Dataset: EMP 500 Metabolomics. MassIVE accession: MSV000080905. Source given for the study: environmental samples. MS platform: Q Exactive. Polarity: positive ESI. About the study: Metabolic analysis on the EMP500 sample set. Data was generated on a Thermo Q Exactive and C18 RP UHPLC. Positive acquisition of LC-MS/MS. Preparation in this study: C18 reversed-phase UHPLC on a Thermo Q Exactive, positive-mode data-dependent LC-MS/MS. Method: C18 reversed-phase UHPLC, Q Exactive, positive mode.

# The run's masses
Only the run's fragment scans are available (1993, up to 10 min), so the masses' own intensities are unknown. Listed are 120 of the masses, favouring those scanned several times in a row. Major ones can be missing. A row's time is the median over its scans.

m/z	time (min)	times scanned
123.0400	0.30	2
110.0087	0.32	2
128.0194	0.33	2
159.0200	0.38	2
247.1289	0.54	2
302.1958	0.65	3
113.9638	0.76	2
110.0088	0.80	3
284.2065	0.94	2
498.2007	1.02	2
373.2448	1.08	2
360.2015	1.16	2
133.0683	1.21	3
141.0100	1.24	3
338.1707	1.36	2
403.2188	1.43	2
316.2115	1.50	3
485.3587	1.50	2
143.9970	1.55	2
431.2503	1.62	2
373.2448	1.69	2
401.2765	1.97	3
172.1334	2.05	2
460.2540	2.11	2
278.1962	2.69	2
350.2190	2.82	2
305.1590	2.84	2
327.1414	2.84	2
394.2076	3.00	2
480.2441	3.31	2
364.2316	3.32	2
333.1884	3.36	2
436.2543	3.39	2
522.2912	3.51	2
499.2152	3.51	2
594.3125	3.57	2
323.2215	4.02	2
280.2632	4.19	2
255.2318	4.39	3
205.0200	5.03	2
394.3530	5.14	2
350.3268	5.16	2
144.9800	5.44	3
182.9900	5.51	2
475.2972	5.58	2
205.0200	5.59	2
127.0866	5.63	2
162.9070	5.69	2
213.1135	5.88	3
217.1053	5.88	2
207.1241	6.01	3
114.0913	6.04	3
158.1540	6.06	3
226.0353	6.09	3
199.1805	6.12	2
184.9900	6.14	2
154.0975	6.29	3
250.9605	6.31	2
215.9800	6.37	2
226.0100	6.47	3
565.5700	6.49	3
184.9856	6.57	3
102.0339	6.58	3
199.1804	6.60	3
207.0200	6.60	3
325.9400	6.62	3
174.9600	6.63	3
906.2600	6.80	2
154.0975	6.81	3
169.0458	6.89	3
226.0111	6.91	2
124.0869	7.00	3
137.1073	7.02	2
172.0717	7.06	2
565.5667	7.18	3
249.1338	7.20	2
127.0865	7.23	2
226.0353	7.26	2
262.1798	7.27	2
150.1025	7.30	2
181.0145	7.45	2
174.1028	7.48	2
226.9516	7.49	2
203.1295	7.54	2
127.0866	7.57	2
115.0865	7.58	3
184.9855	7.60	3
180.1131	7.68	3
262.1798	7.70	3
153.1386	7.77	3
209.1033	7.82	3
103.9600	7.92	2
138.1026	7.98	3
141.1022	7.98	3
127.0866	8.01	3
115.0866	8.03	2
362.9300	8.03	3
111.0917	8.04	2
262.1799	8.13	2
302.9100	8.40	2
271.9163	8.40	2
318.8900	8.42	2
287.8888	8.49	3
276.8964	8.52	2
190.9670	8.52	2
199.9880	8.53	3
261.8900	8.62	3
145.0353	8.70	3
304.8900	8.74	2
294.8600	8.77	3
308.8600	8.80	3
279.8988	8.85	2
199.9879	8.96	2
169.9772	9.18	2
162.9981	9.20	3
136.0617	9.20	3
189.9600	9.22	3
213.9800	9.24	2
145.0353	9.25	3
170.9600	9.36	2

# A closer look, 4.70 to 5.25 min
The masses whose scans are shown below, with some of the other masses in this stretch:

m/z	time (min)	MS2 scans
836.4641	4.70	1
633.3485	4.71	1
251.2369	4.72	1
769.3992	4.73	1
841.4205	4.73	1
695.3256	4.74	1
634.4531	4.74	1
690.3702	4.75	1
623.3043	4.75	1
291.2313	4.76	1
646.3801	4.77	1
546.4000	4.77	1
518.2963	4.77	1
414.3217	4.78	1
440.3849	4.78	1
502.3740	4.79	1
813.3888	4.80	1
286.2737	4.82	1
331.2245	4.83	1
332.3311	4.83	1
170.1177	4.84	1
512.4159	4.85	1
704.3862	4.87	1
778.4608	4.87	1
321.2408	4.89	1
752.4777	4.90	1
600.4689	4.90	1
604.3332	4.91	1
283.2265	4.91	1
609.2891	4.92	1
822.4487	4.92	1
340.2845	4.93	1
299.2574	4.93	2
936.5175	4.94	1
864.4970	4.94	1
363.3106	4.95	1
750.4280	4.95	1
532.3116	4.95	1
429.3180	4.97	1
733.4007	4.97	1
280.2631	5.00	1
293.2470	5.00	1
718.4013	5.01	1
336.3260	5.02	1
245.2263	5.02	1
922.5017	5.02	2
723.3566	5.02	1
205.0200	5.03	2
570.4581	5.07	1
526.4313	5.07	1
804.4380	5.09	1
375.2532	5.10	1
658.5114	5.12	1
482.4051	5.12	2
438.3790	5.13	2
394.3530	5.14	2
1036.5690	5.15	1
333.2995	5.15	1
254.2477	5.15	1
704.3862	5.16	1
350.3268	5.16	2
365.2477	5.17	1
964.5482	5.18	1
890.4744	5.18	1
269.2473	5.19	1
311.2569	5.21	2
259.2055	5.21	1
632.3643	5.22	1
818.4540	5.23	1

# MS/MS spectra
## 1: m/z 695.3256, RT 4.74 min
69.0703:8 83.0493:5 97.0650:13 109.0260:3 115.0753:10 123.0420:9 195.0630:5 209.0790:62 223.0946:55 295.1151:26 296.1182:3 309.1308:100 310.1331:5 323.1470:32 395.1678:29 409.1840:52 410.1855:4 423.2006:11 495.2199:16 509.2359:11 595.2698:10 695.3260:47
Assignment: Tentative formulas, best first: C33H52NaO14+ 0.17. Low-mass fragments fit 97.0650 C6H9O+, 69.0703 C5H9+.

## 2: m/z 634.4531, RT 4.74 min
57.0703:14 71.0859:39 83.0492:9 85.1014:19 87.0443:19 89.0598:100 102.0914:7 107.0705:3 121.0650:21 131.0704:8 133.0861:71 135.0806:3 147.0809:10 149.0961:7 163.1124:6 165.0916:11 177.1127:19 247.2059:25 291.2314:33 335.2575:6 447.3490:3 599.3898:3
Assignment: Fragment formulas: 133.0861 C6H13O3+, 89.0598 C4H9O2+, 71.0859 C5H11+. Ion formula C33H64NO10+; adduct and structure open.

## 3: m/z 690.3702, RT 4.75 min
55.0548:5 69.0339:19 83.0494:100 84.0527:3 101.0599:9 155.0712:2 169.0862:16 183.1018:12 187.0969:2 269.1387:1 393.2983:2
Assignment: Tentative formulas, best first: C33H56NO14+ 0.66. The first would be C33H52O14 as [M+NH4]+. Assuming C33H56NO14+: peaks explained: 83.0494 C5H7O+, 69.0339 C4H5O+.

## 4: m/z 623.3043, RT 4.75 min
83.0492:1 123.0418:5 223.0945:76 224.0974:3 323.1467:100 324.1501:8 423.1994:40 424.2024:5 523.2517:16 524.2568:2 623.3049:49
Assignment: Fragment formulas: 423.1994 C20H32NaO8+, 323.1467 C15H24NaO6+, 223.0945 C10H16NaO4+, 123.0418 C5H8NaO2+. Ion formula C30H48NaO12+; adduct and structure open.

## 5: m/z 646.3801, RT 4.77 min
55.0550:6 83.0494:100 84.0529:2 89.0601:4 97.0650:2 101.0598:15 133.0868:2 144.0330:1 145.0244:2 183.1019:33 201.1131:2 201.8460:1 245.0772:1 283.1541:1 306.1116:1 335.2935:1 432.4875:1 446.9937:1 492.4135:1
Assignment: Ion formula probably C32H56NO12+.

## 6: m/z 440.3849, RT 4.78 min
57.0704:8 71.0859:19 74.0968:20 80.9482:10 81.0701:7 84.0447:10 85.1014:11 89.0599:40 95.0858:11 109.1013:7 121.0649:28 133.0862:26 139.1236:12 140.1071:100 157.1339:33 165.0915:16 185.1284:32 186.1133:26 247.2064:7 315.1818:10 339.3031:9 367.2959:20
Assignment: Peaks explained: 185.1284 C9H17N2O2+, 157.1339 C8H17N2O+, 140.1071 C8H14NO+, 121.0649 C8H9O+. Likely CCCCCCCCCCCC(=O)NC(CCC(=O)NCCCC)C(=O)NCCCC or a close isomer (C25H49N3O3, [M+H]+). Likely class: Carboxylic acids and derivatives.

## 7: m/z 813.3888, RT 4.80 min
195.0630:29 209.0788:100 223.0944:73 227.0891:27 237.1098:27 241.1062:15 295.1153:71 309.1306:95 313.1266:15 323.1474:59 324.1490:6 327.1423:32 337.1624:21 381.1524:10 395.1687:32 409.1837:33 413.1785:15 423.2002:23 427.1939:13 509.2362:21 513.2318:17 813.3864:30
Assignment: Ion formula probably C38H62NaO17+. Another ion of the same compound would help confirm this.

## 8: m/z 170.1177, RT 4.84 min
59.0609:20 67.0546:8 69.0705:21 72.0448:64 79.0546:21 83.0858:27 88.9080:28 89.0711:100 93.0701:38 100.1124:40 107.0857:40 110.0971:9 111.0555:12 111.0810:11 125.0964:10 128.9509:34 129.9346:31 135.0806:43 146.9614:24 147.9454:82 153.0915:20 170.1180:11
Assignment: Fragments: 135.0806 C9H11O+, 107.0857 C8H11+, 100.1124 C6H14N+, 93.0701 C7H9+, 83.0858 C6H11+, 72.0448 C3H6NO+. Ion formula C9H16NO2+; adduct and structure open.

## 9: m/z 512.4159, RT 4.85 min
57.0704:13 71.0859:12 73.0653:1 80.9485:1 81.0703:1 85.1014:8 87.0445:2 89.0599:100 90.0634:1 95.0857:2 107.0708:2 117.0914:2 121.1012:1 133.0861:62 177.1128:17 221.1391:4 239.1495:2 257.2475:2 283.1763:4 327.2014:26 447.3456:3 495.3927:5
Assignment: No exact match. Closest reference: Polidocanol, CCCCCCCCCCCCOCCOCCOCCOCCOCCOCCOCCOCCOCCO ([M+NH4]+ 600.4681), shifted by -88.0524 (-C4H8O2). Ion C26H58NO8+, neutral C26H54O8. The formula is firmer than the structure.

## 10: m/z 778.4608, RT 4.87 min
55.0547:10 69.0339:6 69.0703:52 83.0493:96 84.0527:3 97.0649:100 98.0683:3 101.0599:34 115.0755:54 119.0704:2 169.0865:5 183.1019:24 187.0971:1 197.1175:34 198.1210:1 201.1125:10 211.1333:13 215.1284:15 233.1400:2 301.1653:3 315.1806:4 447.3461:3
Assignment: Low-mass fragments fit 83.0493 C5H7O+, 69.0703 C5H9+, 69.0339 C4H5O+, 55.0547 C4H7+.

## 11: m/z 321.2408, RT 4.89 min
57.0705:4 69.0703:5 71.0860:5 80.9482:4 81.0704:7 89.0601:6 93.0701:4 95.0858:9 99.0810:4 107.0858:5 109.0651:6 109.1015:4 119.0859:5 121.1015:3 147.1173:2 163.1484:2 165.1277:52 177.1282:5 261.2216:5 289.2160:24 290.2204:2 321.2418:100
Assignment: Ion formula C18H34NaO3+; adduct and structure open. Another ion of the same compound would help confirm this.

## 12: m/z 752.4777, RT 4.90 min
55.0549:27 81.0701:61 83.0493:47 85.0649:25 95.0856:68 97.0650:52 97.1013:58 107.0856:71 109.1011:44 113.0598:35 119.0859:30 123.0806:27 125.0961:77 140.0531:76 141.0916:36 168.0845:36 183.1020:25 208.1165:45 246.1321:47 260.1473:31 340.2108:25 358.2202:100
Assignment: Low-mass fragments fit 107.0856 C8H11+, 97.1013 C7H13+, 95.0856 C7H11+, 83.0493 C5H7O+, 81.0701 C6H9+.

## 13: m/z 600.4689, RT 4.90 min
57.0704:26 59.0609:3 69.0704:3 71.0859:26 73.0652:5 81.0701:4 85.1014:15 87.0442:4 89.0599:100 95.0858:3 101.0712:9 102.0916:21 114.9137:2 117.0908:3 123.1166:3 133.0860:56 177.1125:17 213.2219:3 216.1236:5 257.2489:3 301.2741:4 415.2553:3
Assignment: Ion formula C30H66NO10+; adduct and structure open.

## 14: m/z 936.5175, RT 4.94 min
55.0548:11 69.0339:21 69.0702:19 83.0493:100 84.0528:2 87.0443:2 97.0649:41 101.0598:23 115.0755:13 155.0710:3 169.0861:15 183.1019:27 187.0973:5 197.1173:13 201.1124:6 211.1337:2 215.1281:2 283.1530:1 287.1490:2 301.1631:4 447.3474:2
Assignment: Low-mass fragments fit 83.0493 C5H7O+, 69.0702 C5H9+, 69.0339 C4H5O+, 55.0548 C4H7+.

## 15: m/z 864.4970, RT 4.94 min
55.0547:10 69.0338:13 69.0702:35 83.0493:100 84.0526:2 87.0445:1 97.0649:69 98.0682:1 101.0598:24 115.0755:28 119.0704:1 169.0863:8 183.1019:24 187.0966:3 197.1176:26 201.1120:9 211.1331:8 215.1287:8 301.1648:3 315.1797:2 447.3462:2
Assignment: Assigned product ions: 115.0755 C6H11O2+, 97.0649 C6H9O+, 83.0493 C5H7O+, 69.0702 C5H9+. Ion formula probably C42H74NO17+.

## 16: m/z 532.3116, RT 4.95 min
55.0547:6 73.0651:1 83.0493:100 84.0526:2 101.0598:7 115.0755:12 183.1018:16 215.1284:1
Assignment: Fragment formulas: 183.1018 C10H15O3+, 115.0755 C6H11O2+, 83.0493 C5H7O+. Likely formula C26H42O10 ([M+NH4]+, ion C26H46NO10+).

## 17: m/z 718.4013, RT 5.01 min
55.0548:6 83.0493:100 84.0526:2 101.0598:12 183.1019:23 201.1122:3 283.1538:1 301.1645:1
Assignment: Likely formula C35H56O14 ([M+NH4]+, ion C35H60NO14+). Another ion of the same compound would help confirm this.

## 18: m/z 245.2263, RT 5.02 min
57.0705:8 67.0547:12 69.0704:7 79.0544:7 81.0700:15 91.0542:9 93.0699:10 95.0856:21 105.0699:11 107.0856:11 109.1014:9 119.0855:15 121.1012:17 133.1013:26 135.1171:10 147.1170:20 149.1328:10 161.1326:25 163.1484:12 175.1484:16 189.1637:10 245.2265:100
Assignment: Peaks explained: 161.1326 C12H17+, 147.1170 C11H15+, 133.1013 C10H13+, 95.0856 C7H11+. Ion formula C18H29+; adduct and structure open.

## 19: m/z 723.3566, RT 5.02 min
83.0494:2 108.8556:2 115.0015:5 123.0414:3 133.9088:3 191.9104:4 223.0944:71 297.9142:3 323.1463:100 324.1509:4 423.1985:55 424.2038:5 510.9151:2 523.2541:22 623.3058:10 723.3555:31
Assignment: Elutes with scan 17, and the two masses fit one molecule, C35H56O14, as [M+NH4]+ there and [M+Na]+ here. The ion is then C35H56NaO14+.
Chance of each structure for C35H56O14 [M+Na]+: CCC1CC(=O)OC(CC)CC(=O)OC(CC)CC(=O)OC(CC)CC(=O)OC(CC)CC(=O)OC(CC)CC(=O)OC(CC)CC(=O)O1 0.35 | CC(C)C1OC(=O)C(C(C)C)OC(=O)C(C(C)C)OC(=O)C(C(C)C)OC(=O)C(C(C)C)OC(=O)C(C(C)C)OC(=O)C(C(C)C)OC1=O (in silico) 0.04 | other 0.61

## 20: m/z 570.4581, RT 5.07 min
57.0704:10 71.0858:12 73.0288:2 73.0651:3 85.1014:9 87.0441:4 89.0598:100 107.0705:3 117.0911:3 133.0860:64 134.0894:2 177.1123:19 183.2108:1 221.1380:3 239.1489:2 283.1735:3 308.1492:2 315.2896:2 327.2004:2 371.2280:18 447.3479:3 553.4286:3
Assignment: Fragments: 177.1123 C8H17O4+, 133.0860 C6H13O3+, 89.0598 C4H9O2+. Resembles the [M+NH4]+ spectrum of Polidocanol (CCCCCCCCCCCCOCCOCCOCCOCCOCCOCCOCCOCCOCCO, m/z 600.4681); the precursor differs by -CH2O. Likely C29H60O9, observed as [M+NH4]+. Treat the relationship as a lead only.

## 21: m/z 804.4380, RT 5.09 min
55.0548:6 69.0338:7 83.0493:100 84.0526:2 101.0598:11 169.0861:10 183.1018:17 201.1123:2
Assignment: Low-mass fragments fit 83.0493 C5H7O+, 69.0338 C4H5O+, 55.0548 C4H7+.

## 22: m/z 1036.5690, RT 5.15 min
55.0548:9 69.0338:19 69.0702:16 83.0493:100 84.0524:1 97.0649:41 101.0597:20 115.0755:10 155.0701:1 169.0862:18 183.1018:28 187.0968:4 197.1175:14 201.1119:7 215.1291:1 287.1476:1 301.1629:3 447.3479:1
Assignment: Assigned product ions: 97.0649 C6H9O+, 83.0493 C5H7O+. Ion formula probably C50H86NO21+.

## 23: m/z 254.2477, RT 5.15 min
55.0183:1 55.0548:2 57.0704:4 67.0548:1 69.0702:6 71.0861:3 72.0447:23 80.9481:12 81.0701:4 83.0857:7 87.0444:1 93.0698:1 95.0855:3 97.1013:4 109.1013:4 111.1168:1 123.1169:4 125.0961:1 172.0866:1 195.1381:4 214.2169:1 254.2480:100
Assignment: Assigned ions: 109.1013 C8H13+, 83.0857 C6H11+, 72.0447 C3H6NO+, 69.0702 C5H9+. Ion formula C16H32NO+; adduct and structure open.

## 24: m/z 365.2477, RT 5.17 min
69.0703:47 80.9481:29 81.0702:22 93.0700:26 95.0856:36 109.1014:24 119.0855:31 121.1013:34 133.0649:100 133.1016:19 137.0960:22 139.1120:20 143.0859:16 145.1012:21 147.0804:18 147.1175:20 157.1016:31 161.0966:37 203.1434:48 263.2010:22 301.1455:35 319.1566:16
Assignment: Peaks explained: 203.1434 C14H19O+, 161.0966 C11H13O+, 133.0649 C9H9O+, 69.0703 C5H9+. Likely formula C25H32O2 ([M+H]+, ion C25H33O2+).
Chance of each structure for C25H32O2 [M+H]+: CC(C=O)=CC=CC=C(C)C=CC=C(C)C=CC1=C(C)C(=O)CCC1(C)C (in silico) 0.09 | CC(C=CC1=C(O)CCCC1(C)C)=CC=CC(C)=Cc1ccc(O)c(C)c1 0.04 | other 0.87

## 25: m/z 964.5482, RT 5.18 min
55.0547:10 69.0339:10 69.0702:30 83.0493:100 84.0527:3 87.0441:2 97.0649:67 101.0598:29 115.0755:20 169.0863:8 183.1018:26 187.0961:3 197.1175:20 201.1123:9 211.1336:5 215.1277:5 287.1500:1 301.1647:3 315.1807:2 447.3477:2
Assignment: Low-mass fragments fit 83.0493 C5H7O+, 69.0702 C5H9+, 69.0339 C4H5O+, 55.0547 C4H7+.

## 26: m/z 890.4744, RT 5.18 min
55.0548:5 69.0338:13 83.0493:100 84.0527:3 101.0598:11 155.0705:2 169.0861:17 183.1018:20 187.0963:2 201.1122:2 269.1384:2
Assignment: Fragment formulas: 183.1018 C10H15O3+, 169.0861 C9H13O3+, 101.0598 C5H9O2+, 83.0493 C5H7O+, 69.0338 C4H5O+, 55.0548 C4H7+. Ion formula probably C43H72NO18+.

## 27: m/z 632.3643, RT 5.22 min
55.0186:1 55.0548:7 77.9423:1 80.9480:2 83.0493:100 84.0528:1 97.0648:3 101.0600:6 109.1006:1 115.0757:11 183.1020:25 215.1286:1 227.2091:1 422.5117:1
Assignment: Ion formula probably C31H54NO12+. Another ion of the same compound would help confirm this.

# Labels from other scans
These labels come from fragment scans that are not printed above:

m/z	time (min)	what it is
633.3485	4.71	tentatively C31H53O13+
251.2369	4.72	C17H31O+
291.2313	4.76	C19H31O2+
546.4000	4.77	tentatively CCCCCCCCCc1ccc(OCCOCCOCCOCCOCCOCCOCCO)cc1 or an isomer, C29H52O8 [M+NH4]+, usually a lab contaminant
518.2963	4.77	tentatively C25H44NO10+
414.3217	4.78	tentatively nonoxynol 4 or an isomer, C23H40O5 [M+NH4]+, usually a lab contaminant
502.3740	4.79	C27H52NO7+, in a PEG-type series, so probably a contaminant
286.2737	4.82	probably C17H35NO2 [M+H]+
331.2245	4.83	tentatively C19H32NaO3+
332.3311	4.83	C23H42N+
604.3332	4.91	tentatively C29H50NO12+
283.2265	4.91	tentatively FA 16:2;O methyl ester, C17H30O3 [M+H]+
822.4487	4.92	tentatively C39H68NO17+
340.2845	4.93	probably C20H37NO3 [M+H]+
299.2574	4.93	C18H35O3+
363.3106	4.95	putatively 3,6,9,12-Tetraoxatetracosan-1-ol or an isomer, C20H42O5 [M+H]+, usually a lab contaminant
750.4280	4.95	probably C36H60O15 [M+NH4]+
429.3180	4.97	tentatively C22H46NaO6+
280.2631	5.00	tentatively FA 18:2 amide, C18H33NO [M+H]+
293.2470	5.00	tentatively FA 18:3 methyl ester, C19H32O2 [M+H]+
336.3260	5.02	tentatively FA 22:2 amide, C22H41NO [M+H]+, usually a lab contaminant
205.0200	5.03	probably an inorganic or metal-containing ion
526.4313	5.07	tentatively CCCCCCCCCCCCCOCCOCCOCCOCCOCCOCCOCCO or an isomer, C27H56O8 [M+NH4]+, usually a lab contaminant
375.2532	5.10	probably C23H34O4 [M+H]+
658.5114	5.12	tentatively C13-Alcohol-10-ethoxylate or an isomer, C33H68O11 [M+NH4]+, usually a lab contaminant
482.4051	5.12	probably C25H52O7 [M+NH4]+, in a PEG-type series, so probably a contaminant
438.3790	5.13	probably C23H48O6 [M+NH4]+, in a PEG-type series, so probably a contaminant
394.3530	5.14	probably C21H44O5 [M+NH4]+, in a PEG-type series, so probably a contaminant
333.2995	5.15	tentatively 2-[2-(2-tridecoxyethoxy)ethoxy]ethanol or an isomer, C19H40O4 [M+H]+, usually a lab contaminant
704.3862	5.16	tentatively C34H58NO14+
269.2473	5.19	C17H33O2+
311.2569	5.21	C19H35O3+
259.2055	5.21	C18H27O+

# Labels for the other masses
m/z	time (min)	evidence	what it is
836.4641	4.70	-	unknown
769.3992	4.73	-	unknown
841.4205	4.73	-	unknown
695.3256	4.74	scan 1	unknown
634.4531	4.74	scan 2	C33H64NO10+
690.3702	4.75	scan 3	unknown
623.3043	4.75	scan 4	C30H48NaO12+
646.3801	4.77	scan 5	tentatively C32H56NO12+
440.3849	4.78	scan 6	likely CCCCCCCCCCCC(=O)NC(CCC(=O)NCCCC)C(=O)NCCCC or an isomer, C25H49N3O3 [M+H]+, usually a lab contaminant
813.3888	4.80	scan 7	tentatively C38H62NaO17+
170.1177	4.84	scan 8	C9H16NO2+
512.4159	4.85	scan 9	probably C26H54O8 [M+NH4]+, in a PEG-type series, so probably a contaminant
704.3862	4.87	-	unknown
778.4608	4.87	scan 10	unknown
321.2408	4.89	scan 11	probably C18H34NaO3+
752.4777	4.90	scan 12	unknown
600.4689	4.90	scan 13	C30H66NO10+, in a PEG-type series, so probably a contaminant
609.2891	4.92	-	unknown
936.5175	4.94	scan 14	unknown
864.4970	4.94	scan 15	tentatively C42H74NO17+
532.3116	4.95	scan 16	probably C26H42O10 [M+NH4]+
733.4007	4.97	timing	probably [M+H]+ of the molecule that gives 750.4280 (C36H60O15)
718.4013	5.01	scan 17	probably C35H56O14 [M+NH4]+
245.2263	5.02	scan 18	C18H29+
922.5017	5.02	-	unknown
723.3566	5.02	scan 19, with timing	probably [M+Na]+ of the molecule that gives 718.4013 (C35H56O14)
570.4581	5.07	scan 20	probably C29H60O9 [M+NH4]+, in a PEG-type series, so probably a contaminant
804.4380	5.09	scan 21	unknown
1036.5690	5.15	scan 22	tentatively C50H86NO21+
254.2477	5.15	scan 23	C16H32NO+
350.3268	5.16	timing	probably [M+NH4]+ of the molecule that gives 333.2995 (tentatively 2-[2-(2-tridecoxyethoxy)ethoxy]ethanol or an isomer), usually a lab contaminant
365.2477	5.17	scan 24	probably C25H32O2 [M+H]+
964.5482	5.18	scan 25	unknown
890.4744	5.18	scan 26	tentatively C43H72NO18+
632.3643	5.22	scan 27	tentatively C31H54NO12+
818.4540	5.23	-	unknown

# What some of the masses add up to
- At 4.95 min, 2 masses probably come from one molecule, C36H60O15: 750.4280 [M+NH4]+ and 733.4007 [M+H]+.
- At 5.01 min, 2 masses probably come from one molecule, C35H56O14: 718.4013 [M+NH4]+ and 723.3566 [M+Na]+.
- At 5.15 min, 2 masses probably come from one molecule, tentatively 2-[2-(2-tridecoxyethoxy)ethoxy]ethanol or an isomer (C19H40O4), usually a lab contaminant: 333.2995 [M+H]+ and 350.3268 [M+NH4]+.